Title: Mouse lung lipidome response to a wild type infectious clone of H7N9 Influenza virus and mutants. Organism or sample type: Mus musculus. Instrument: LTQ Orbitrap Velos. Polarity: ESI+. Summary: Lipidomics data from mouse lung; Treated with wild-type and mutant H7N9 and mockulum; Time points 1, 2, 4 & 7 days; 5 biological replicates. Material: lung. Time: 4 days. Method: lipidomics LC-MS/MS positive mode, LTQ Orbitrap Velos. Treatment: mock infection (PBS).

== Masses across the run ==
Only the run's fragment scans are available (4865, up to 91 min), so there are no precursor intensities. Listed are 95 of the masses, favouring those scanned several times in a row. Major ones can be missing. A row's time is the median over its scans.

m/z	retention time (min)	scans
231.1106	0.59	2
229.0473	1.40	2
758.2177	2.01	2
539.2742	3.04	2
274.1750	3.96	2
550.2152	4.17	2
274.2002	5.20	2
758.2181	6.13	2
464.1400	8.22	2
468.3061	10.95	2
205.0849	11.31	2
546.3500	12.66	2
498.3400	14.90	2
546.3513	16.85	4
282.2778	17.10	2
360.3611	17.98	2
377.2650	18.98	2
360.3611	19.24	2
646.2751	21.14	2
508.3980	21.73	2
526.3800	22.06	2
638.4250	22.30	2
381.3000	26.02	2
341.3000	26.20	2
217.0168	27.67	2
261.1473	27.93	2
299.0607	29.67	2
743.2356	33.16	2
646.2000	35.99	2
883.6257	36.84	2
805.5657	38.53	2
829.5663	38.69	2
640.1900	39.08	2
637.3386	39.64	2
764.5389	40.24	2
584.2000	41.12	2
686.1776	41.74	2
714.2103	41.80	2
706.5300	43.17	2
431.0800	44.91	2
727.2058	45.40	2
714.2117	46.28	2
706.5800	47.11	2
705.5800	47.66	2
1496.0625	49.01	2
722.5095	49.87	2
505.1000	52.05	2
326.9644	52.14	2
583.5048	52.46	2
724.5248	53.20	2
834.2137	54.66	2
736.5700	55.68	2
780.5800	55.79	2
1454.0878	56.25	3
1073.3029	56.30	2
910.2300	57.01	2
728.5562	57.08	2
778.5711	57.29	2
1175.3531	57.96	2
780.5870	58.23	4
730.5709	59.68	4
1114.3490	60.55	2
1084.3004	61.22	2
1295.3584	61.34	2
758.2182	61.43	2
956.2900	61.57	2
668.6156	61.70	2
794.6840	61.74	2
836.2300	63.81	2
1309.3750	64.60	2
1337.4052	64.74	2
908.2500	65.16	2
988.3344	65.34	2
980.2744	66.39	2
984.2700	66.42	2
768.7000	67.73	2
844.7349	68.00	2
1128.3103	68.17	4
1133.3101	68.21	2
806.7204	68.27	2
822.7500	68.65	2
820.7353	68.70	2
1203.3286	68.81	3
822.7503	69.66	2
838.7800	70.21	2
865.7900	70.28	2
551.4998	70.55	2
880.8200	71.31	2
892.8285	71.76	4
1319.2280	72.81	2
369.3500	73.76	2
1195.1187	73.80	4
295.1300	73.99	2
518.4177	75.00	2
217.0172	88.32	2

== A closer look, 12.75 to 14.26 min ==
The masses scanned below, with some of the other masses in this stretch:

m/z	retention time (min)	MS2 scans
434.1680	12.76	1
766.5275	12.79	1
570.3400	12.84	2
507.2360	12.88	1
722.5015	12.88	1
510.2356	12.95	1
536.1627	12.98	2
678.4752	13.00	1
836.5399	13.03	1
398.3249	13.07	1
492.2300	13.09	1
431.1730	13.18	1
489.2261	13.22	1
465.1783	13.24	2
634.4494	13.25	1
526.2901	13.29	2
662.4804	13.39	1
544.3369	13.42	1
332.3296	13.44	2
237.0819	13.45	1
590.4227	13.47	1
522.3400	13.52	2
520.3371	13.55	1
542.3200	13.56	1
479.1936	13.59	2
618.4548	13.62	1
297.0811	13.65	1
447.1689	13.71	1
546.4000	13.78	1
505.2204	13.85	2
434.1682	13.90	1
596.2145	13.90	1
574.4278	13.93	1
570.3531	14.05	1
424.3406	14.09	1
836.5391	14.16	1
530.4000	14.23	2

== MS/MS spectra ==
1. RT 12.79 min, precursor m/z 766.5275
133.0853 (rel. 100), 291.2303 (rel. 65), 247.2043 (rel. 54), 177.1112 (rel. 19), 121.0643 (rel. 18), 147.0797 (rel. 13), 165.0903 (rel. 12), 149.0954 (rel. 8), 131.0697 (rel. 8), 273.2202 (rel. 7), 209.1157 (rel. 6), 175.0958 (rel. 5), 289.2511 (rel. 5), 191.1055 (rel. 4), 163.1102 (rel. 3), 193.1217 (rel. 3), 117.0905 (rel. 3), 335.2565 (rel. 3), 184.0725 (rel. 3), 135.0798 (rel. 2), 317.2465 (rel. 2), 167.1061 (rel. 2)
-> Tentatively CCCCCCCCCc1ccc(OCCOCCOCCOCCOCCOCCOCCOCCOCCOCCOCCOCCO)cc1 or a related isomer (C39H72O13, [M+NH4]+). Class: Phenol ethers.
Possible structures for C39H72O13 [M+NH4]+ (probability):
29% CCCCCCCCCc1ccc(OCCOCCOCCOCCOCCOCCOCCOCCOCCOCCOCCOCCO)cc1
4% CCC(C)CCC(CC)c1ccc(OCCOCCOCCOCCOCCOCCOCCOCCOCCOCCOCCOCCO)cc1
3% CCCCCCC(C)(C)c1ccc(OCCOCCOCCOCCOCCOCCOCCOCCOCCOCCOCCOCCO)cc1
64% not listed
Annotated peaks:
291.2303 C19H31O2+
289.2511 C20H33O+
273.2202 C19H29O+
247.2043 C17H27O+
209.1157 C12H17O3+
191.1055 C12H15O2+
177.1112 C8H17O4+
175.0958 C8H15O4+
165.0903 C10H13O2+
149.0954 C10H13O+
147.0797 C10H11O+
133.0853 C6H13O3+
131.0697 C6H11O3+
121.0643 C8H9O+

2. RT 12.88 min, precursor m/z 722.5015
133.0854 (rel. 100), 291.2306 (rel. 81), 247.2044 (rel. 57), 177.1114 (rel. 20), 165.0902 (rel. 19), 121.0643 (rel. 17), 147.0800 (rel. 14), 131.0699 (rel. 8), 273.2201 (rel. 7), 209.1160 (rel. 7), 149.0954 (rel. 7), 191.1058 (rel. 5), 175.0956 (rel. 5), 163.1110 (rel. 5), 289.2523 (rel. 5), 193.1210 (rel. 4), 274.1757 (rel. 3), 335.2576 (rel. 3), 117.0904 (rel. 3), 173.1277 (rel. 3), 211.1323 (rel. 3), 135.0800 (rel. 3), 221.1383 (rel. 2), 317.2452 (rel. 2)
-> Tentatively CCCCCCCCCc1ccc(OCCOCCOCCOCCOCCOCCOCCOCCOCCOCCOCCO)cc1 or a related isomer (C37H68O12, [M+NH4]+). Class: Phenol ethers.
Possible structures for C37H68O12 [M+NH4]+ (probability):
28% CCCCCCCCCc1ccc(OCCOCCOCCOCCOCCOCCOCCOCCOCCOCCOCCO)cc1
5% CCCCCCC(C)(C)c1ccc(OCCOCCOCCOCCOCCOCCOCCOCCOCCOCCOCCO)cc1
5% CCC(C)CCC(CC)c1ccc(OCCOCCOCCOCCOCCOCCOCCOCCOCCOCCOCCO)cc1
4% CCCCCC(C)(CC)c1ccc(OCCOCCOCCOCCOCCOCCOCCOCCOCCOCCOCCO)cc1
58% not listed
Annotated peaks:
291.2306 C19H31O2+
289.2523 C20H33O+
273.2201 C19H29O+
247.2044 C17H27O+
209.1160 C12H17O3+
191.1058 C12H15O2+
177.1114 C8H17O4+
175.0956 C8H15O4+
165.0902 C10H13O2+
163.1110 C11H15O+
149.0954 C10H13O+
147.0800 C10H11O+
133.0854 C6H13O3+
131.0699 C6H11O3+
121.0643 C8H9O+

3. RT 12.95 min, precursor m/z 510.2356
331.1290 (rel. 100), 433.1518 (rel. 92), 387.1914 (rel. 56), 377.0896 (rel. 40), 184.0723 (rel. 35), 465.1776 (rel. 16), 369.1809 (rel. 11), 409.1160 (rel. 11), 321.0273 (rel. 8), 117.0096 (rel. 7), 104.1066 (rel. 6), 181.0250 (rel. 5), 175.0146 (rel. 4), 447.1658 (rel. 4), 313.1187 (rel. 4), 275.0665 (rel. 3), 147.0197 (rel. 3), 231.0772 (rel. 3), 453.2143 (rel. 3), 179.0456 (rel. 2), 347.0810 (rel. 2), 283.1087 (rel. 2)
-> Neutral losses: C2H7N to 465.1776. Low-mass fragments fit 104.1066 C5H14NO+.

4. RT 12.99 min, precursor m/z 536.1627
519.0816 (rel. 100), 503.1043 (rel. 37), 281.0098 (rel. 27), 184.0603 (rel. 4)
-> Likely siloxane background ion. This scan alone may not settle the call.

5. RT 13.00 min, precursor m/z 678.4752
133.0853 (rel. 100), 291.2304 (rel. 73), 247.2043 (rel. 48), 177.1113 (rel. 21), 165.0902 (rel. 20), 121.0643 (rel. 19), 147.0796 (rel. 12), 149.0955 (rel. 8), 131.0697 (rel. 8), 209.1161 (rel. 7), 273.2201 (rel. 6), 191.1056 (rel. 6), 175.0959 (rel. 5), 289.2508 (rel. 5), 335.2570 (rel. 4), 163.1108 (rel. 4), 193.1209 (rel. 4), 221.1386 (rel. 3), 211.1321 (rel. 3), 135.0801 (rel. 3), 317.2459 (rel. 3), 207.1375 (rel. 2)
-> Tentatively CCCCCCCCCc1ccc(OCCOCCOCCOCCOCCOCCOCCOCCOCCOCCO)cc1 or a related isomer (C35H64O11, [M+NH4]+). Class: Phenol ethers.
Possible structures for C35H64O11 [M+NH4]+ (probability):
19% CCCCCCCCCc1ccc(OCCOCCOCCOCCOCCOCCOCCOCCOCCOCCO)cc1
6% CC(C)CC(C)CC(C)c1ccc(OCCOCCOCCOCCOCCOCCOCCOCCOCCOCCO)cc1
6% CCC(C)CCC(CC)c1ccc(OCCOCCOCCOCCOCCOCCOCCOCCOCCOCCO)cc1
4% CCCCCCC(C)(C)c1ccc(OCCOCCOCCOCCOCCOCCOCCOCCOCCOCCO)cc1
3% CC(C)CCCCCCc1ccc(OCCOCCOCCOCCOCCOCCOCCOCCOCCOCCO)cc1
62% not listed
Annotated peaks:
335.2570 C21H35O3+
291.2304 C19H31O2+
289.2508 C20H33O+
273.2201 C19H29O+
247.2043 C17H27O+
209.1161 C12H17O3+
191.1056 C12H15O2+
177.1113 C8H17O4+
175.0959 C8H15O4+
165.0902 C10H13O2+
163.1108 C11H15O+
149.0955 C10H13O+
147.0796 C10H11O+
133.0853 C6H13O3+
131.0697 C6H11O3+
121.0643 C8H9O+

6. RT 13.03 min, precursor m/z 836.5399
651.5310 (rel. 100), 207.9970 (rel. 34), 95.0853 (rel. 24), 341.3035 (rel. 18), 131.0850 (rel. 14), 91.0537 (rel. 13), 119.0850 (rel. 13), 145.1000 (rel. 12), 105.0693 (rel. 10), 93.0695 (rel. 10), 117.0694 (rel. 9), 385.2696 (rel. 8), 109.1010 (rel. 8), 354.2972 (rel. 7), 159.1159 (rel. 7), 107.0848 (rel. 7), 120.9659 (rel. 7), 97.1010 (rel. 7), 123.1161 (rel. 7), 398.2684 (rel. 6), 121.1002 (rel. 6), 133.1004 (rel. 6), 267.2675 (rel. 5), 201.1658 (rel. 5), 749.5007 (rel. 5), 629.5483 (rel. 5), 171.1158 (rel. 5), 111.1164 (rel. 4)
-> Lipid: PS 40:6 (C46H78NO10P, [M+H]+). Only the total of carbons and double bonds is known.
Annotated peaks:
629.5483 C41H73O4+
398.2684 C25H36NO3+
385.2696 C18H42O6P+
341.3035 C21H41O3+
267.2675 C18H35O+
171.1158 C13H15+
159.1159 C12H15+
145.1000 C11H13+
133.1004 C10H13+
131.0850 C10H11+
123.1161 C9H15+
121.1002 C9H13+
119.0850 C9H11+
117.0694 C9H9+
109.1010 C8H13+
107.0848 C8H11+
105.0693 C8H9+
97.1010 C7H13+
95.0853 C7H11+
93.0695 C7H9+
91.0537 C7H7+

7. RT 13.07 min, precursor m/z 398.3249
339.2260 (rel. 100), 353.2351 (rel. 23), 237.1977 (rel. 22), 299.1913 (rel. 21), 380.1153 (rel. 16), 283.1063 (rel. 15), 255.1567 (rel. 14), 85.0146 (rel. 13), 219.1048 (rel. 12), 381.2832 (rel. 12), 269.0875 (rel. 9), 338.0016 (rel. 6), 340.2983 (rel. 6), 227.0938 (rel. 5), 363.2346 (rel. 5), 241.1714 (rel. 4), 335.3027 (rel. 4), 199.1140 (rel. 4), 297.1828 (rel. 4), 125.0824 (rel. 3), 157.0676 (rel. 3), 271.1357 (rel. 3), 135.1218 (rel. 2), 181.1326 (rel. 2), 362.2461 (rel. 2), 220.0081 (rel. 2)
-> The ion is C23H44NO4+. This scan alone may not settle the call. Some main peaks are unassigned, so the spectrum may be mixed.

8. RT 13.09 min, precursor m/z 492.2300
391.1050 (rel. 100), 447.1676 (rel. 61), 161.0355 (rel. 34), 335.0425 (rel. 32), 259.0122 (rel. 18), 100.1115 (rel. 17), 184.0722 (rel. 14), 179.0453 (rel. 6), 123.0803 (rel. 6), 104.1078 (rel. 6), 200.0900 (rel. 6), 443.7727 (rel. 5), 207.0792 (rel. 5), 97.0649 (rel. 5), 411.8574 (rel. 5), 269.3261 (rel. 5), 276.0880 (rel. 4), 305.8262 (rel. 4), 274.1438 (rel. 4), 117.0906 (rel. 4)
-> Low-mass fragments fit 123.0803 C8H11O+, 100.1115 C6H14N+.

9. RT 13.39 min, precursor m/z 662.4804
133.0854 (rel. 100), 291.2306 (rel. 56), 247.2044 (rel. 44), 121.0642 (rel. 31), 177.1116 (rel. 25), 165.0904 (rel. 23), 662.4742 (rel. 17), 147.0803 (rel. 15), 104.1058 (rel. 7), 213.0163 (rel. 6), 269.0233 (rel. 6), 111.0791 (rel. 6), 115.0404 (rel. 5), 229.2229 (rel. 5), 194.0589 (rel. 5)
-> Ion C35H68NO10+, likely [M+NH4]+ of C35H64O10; structure open.
Possible structures for C35H64O10 [M+NH4]+ (probability):
18% CCCCCCCCCc1ccc(OCCOCCOCCOCCOCCOCCOCCOCCOCCOCC)cc1
4% CCCCCCCCCCCc1ccc(OCCOCCOCCOCCOCCOCCOCCOCCOCCO)cc1 (in silico)
78% not listed
Annotated peaks:
662.4742 C35H68NO10+ precursor
291.2306 C19H31O2+
247.2044 C17H27O+
194.0589 C13H8NO+
165.0904 C10H13O2+
147.0803 C10H11O+
121.0642 C8H9O+

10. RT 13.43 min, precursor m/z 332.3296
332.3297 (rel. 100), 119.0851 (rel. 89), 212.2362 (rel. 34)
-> The ion is C23H42N+. Class: Benzene and substituted derivatives.
Annotated peaks:
332.3297 C23H42N+ precursor
212.2362 C14H30N+
119.0851 C9H11+

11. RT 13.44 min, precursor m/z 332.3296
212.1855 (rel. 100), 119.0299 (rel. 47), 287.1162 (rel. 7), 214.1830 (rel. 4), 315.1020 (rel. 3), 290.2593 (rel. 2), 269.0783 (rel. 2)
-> The ion is C23H42N+. This scan alone may not settle the call. Some main peaks are unassigned, so the spectrum may be mixed.

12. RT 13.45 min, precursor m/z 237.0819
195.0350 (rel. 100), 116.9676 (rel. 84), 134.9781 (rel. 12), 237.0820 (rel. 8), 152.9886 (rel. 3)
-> Likely inorganic or metal-containing ion.

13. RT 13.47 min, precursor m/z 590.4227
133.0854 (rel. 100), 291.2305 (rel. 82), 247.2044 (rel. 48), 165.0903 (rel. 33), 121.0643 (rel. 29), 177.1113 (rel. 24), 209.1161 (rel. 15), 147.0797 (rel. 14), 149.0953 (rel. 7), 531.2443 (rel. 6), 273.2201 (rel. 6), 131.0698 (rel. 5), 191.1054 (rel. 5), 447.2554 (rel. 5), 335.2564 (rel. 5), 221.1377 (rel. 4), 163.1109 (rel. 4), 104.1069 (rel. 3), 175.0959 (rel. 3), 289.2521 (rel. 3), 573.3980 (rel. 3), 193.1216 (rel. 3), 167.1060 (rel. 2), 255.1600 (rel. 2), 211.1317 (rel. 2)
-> Tentatively CCCCCCCCCc1ccc(OCCOCCOCCOCCOCCOCCOCCOCCO)cc1 or a related isomer (C31H56O9, [M+NH4]+). Class: Phenol ethers.
Possible structures for C31H56O9 [M+NH4]+ (probability):
23% CCCCCCCCCc1ccc(OCCOCCOCCOCCOCCOCCOCCOCCO)cc1
8% CCCCCCC(C)(C)c1ccc(OCCOCCOCCOCCOCCOCCOCCOCCO)cc1
4% CCCCC(CCCC)c1ccc(OCCOCCOCCOCCOCCOCCOCCOCCO)cc1
4% CCC(C)CCC(CC)c1ccc(OCCOCCOCCOCCOCCOCCOCCOCCO)cc1
61% not listed
Annotated peaks:
291.2305 C19H31O2+
273.2201 C19H29O+
247.2044 C17H27O+
209.1161 C12H17O3+
191.1054 C12H15O2+
165.0903 C10H13O2+
149.0953 C10H13O+
147.0797 C10H11O+
131.0698 C6H11O3+
121.0643 C8H9O+

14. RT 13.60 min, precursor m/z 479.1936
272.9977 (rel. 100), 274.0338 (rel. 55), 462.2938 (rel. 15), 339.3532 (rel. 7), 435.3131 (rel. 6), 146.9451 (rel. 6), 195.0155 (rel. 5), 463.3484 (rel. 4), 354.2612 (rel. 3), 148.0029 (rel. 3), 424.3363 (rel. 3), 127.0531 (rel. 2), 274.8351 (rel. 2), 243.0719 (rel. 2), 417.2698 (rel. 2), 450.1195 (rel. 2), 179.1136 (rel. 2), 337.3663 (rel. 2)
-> Best ion formula, uncertain: C21H37O8P2+. This scan alone may not settle the call. Some main peaks are unassigned, so the spectrum may be mixed.

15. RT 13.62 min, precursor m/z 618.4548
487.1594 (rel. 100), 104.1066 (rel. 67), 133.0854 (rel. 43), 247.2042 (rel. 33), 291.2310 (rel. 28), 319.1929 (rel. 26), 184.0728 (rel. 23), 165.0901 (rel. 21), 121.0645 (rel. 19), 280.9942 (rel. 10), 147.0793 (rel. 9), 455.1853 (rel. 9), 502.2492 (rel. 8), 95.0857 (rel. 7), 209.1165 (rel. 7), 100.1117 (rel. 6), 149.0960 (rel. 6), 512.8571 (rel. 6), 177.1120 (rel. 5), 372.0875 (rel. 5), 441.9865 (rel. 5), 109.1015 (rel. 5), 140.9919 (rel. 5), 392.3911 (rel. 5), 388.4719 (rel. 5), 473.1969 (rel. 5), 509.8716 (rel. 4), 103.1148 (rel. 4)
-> Low-mass fragments fit 149.0960 C10H13O+, 133.0854 C6H13O3+, 121.0645 C8H9O+, 104.1066 C5H14NO+, 100.1117 C6H14N+, 95.0857 C7H11+. Commonly read as 133.0854 (polyethylene glycol unit), 104.1066 (choline), though other structures fit.

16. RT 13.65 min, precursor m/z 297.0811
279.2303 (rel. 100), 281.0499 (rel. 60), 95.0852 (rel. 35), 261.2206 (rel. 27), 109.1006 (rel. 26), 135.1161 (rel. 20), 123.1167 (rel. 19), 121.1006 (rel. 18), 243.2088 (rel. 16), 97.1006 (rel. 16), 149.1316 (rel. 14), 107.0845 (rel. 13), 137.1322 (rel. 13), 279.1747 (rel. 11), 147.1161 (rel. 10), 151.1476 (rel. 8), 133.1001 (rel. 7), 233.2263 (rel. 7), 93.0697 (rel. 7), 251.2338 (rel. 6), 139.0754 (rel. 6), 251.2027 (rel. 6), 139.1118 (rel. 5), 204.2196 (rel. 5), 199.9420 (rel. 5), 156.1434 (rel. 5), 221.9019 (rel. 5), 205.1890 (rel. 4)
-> Low-mass fragments fit 139.1118 C9H15O+, 139.0754 C8H11O2+, 95.0852 C7H11+, 93.0697 C7H9+.

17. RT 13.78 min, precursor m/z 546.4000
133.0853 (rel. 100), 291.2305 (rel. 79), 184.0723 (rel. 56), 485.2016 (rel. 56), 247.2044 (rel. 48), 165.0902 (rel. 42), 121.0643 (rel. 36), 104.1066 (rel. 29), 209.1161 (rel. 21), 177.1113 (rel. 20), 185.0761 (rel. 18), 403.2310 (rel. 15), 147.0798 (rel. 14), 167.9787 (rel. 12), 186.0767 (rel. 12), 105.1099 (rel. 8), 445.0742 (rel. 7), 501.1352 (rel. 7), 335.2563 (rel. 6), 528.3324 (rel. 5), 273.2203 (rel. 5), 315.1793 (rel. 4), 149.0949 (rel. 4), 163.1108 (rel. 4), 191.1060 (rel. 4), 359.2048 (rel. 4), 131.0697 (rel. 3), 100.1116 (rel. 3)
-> Low-mass fragments fit 133.0853 C6H13O3+, 121.0643 C8H9O+, 104.1066 C5H14NO+. Commonly read as 133.0853 (polyethylene glycol unit), 104.1066 (choline), though other structures fit.

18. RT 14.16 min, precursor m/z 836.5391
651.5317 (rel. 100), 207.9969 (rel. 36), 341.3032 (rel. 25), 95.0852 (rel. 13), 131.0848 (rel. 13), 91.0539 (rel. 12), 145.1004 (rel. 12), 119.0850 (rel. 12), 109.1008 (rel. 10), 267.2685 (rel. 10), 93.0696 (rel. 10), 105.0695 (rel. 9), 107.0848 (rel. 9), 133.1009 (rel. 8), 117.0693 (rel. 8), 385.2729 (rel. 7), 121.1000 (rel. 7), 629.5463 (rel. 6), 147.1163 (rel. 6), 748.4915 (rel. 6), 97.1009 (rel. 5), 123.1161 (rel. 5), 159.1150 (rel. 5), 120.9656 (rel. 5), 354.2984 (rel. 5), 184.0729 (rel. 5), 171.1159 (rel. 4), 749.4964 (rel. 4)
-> [M+H]+ of PS 40:6, C46H78NO10P (rule-based lipid annotation).
Annotated peaks:
748.4915 C42H71NO8P+ (loss of C4H8O2)
629.5463 C41H73O4+
385.2729 C25H37O3+
354.2984 C21H40NO3+
341.3032 C21H41O3+
267.2685 C18H35O+
171.1159 C13H15+
147.1163 C11H15+
145.1004 C11H13+
133.1009 C10H13+
131.0848 C10H11+
123.1161 C9H15+
121.1000 C9H13+
119.0850 C9H11+
117.0693 C9H9+
109.1008 C8H13+
107.0848 C8H11+
105.0695 C8H9+
97.1009 C7H13+
95.0852 C7H11+
93.0696 C7H9+
91.0539 C7H7+

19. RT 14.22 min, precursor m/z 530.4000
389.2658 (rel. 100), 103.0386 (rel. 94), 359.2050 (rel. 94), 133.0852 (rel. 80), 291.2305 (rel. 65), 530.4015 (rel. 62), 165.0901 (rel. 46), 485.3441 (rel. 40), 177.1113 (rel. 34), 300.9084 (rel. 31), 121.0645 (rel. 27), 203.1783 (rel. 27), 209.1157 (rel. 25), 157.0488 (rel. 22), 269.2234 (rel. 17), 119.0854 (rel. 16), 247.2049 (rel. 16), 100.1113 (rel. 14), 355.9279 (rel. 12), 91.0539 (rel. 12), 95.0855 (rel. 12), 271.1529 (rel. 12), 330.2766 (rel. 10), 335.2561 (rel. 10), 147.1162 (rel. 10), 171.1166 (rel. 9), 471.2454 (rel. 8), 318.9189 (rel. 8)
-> Best ion formula, uncertain: C29H56NO7+.
Possible structures for C29H52O7 [M+NH4]+ (probability):
7% CCCCCCCCCc1ccc(OCCOCCOCCOCCOCCOCCOCC)cc1
3% CCCCCCCCCCCc1ccc(OCCOCCOCCOCCOCCOCCO)cc1 (in silico)
3% CC(C)OCCOCCOCCOCCOCCOCCOc1ccc(C(C)(C)CC(C)(C)C)cc1 (in silico)
87% not listed
Annotated peaks:
530.4015 C29H56NO7+ precursor
485.3441 C27H49O7+ (loss of C2H7N)
359.2050 C18H31O7+
291.2305 C19H31O2+
271.1529 C14H23O5+
247.2049 C17H27O+
209.1157 C12H17O3+
203.1783 C15H23+
171.1166 C13H15+
165.0901 C10H13O2+
157.0488 C7H9O4+
147.1162 C11H15+
121.0645 C8H9O+
119.0854 C9H11+
103.0386 C4H7O3+
95.0855 C7H11+
91.0539 C7H7+

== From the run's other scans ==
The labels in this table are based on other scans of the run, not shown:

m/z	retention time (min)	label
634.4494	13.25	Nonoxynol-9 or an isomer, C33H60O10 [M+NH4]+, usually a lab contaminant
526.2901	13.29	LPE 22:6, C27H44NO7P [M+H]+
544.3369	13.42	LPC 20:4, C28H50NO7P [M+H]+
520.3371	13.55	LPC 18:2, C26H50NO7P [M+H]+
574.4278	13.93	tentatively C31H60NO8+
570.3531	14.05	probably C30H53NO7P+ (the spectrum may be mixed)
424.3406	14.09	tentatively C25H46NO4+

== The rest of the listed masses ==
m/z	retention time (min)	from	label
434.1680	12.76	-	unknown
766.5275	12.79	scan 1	tentatively CCCCCCCCCc1ccc(OCCOCCOCCOCCOCCOCCOCCOCCOCCOCCOCCOCCO)cc1 or an isomer, C39H72O13 [M+NH4]+, usually a lab contaminant
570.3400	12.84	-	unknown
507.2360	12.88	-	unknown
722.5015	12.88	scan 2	tentatively CCCCCCCCCc1ccc(OCCOCCOCCOCCOCCOCCOCCOCCOCCOCCOCCO)cc1 or an isomer, C37H68O12 [M+NH4]+, usually a lab contaminant
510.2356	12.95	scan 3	unknown
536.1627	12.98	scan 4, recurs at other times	probably a siloxane background ion (perhaps background, or a peak's tail)
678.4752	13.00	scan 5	tentatively CCCCCCCCCc1ccc(OCCOCCOCCOCCOCCOCCOCCOCCOCCOCCO)cc1 or an isomer, C35H64O11 [M+NH4]+, usually a lab contaminant
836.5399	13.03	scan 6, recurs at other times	PS 40:6, C46H78NO10P [M+H]+ (perhaps background, or a peak's tail)
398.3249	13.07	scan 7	probably C23H44NO4+ (the spectrum may be mixed)
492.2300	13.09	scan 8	unknown
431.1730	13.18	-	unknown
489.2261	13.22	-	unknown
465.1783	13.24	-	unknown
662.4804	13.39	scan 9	probably C35H64O10 [M+NH4]+
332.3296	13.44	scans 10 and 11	C23H42N+
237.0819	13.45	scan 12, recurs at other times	probably an inorganic or metal-containing ion (perhaps background, or a peak's tail)
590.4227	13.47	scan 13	tentatively CCCCCCCCCc1ccc(OCCOCCOCCOCCOCCOCCOCCOCCO)cc1 or an isomer, C31H56O9 [M+NH4]+, usually a lab contaminant
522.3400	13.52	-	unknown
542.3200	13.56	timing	probably [M+Na]+ of the molecule that gives 520.3371 (LPC 18:2)
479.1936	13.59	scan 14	tentatively C21H37O8P2+ (the spectrum may be mixed)
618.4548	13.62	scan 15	unknown
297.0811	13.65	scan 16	unknown
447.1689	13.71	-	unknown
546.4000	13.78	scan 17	unknown
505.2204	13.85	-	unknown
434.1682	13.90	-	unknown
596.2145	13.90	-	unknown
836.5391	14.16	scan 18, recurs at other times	PS 40:6, C46H78NO10P [M+H]+ (perhaps background, or a peak's tail)
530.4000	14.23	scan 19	tentatively C29H56NO7+

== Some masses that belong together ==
- At 13.55 min, 2 masses probably come from one molecule, LPC 18:2 (C26H50NO7P): 520.3371 [M+H]+ and 542.3200 [M+Na]+.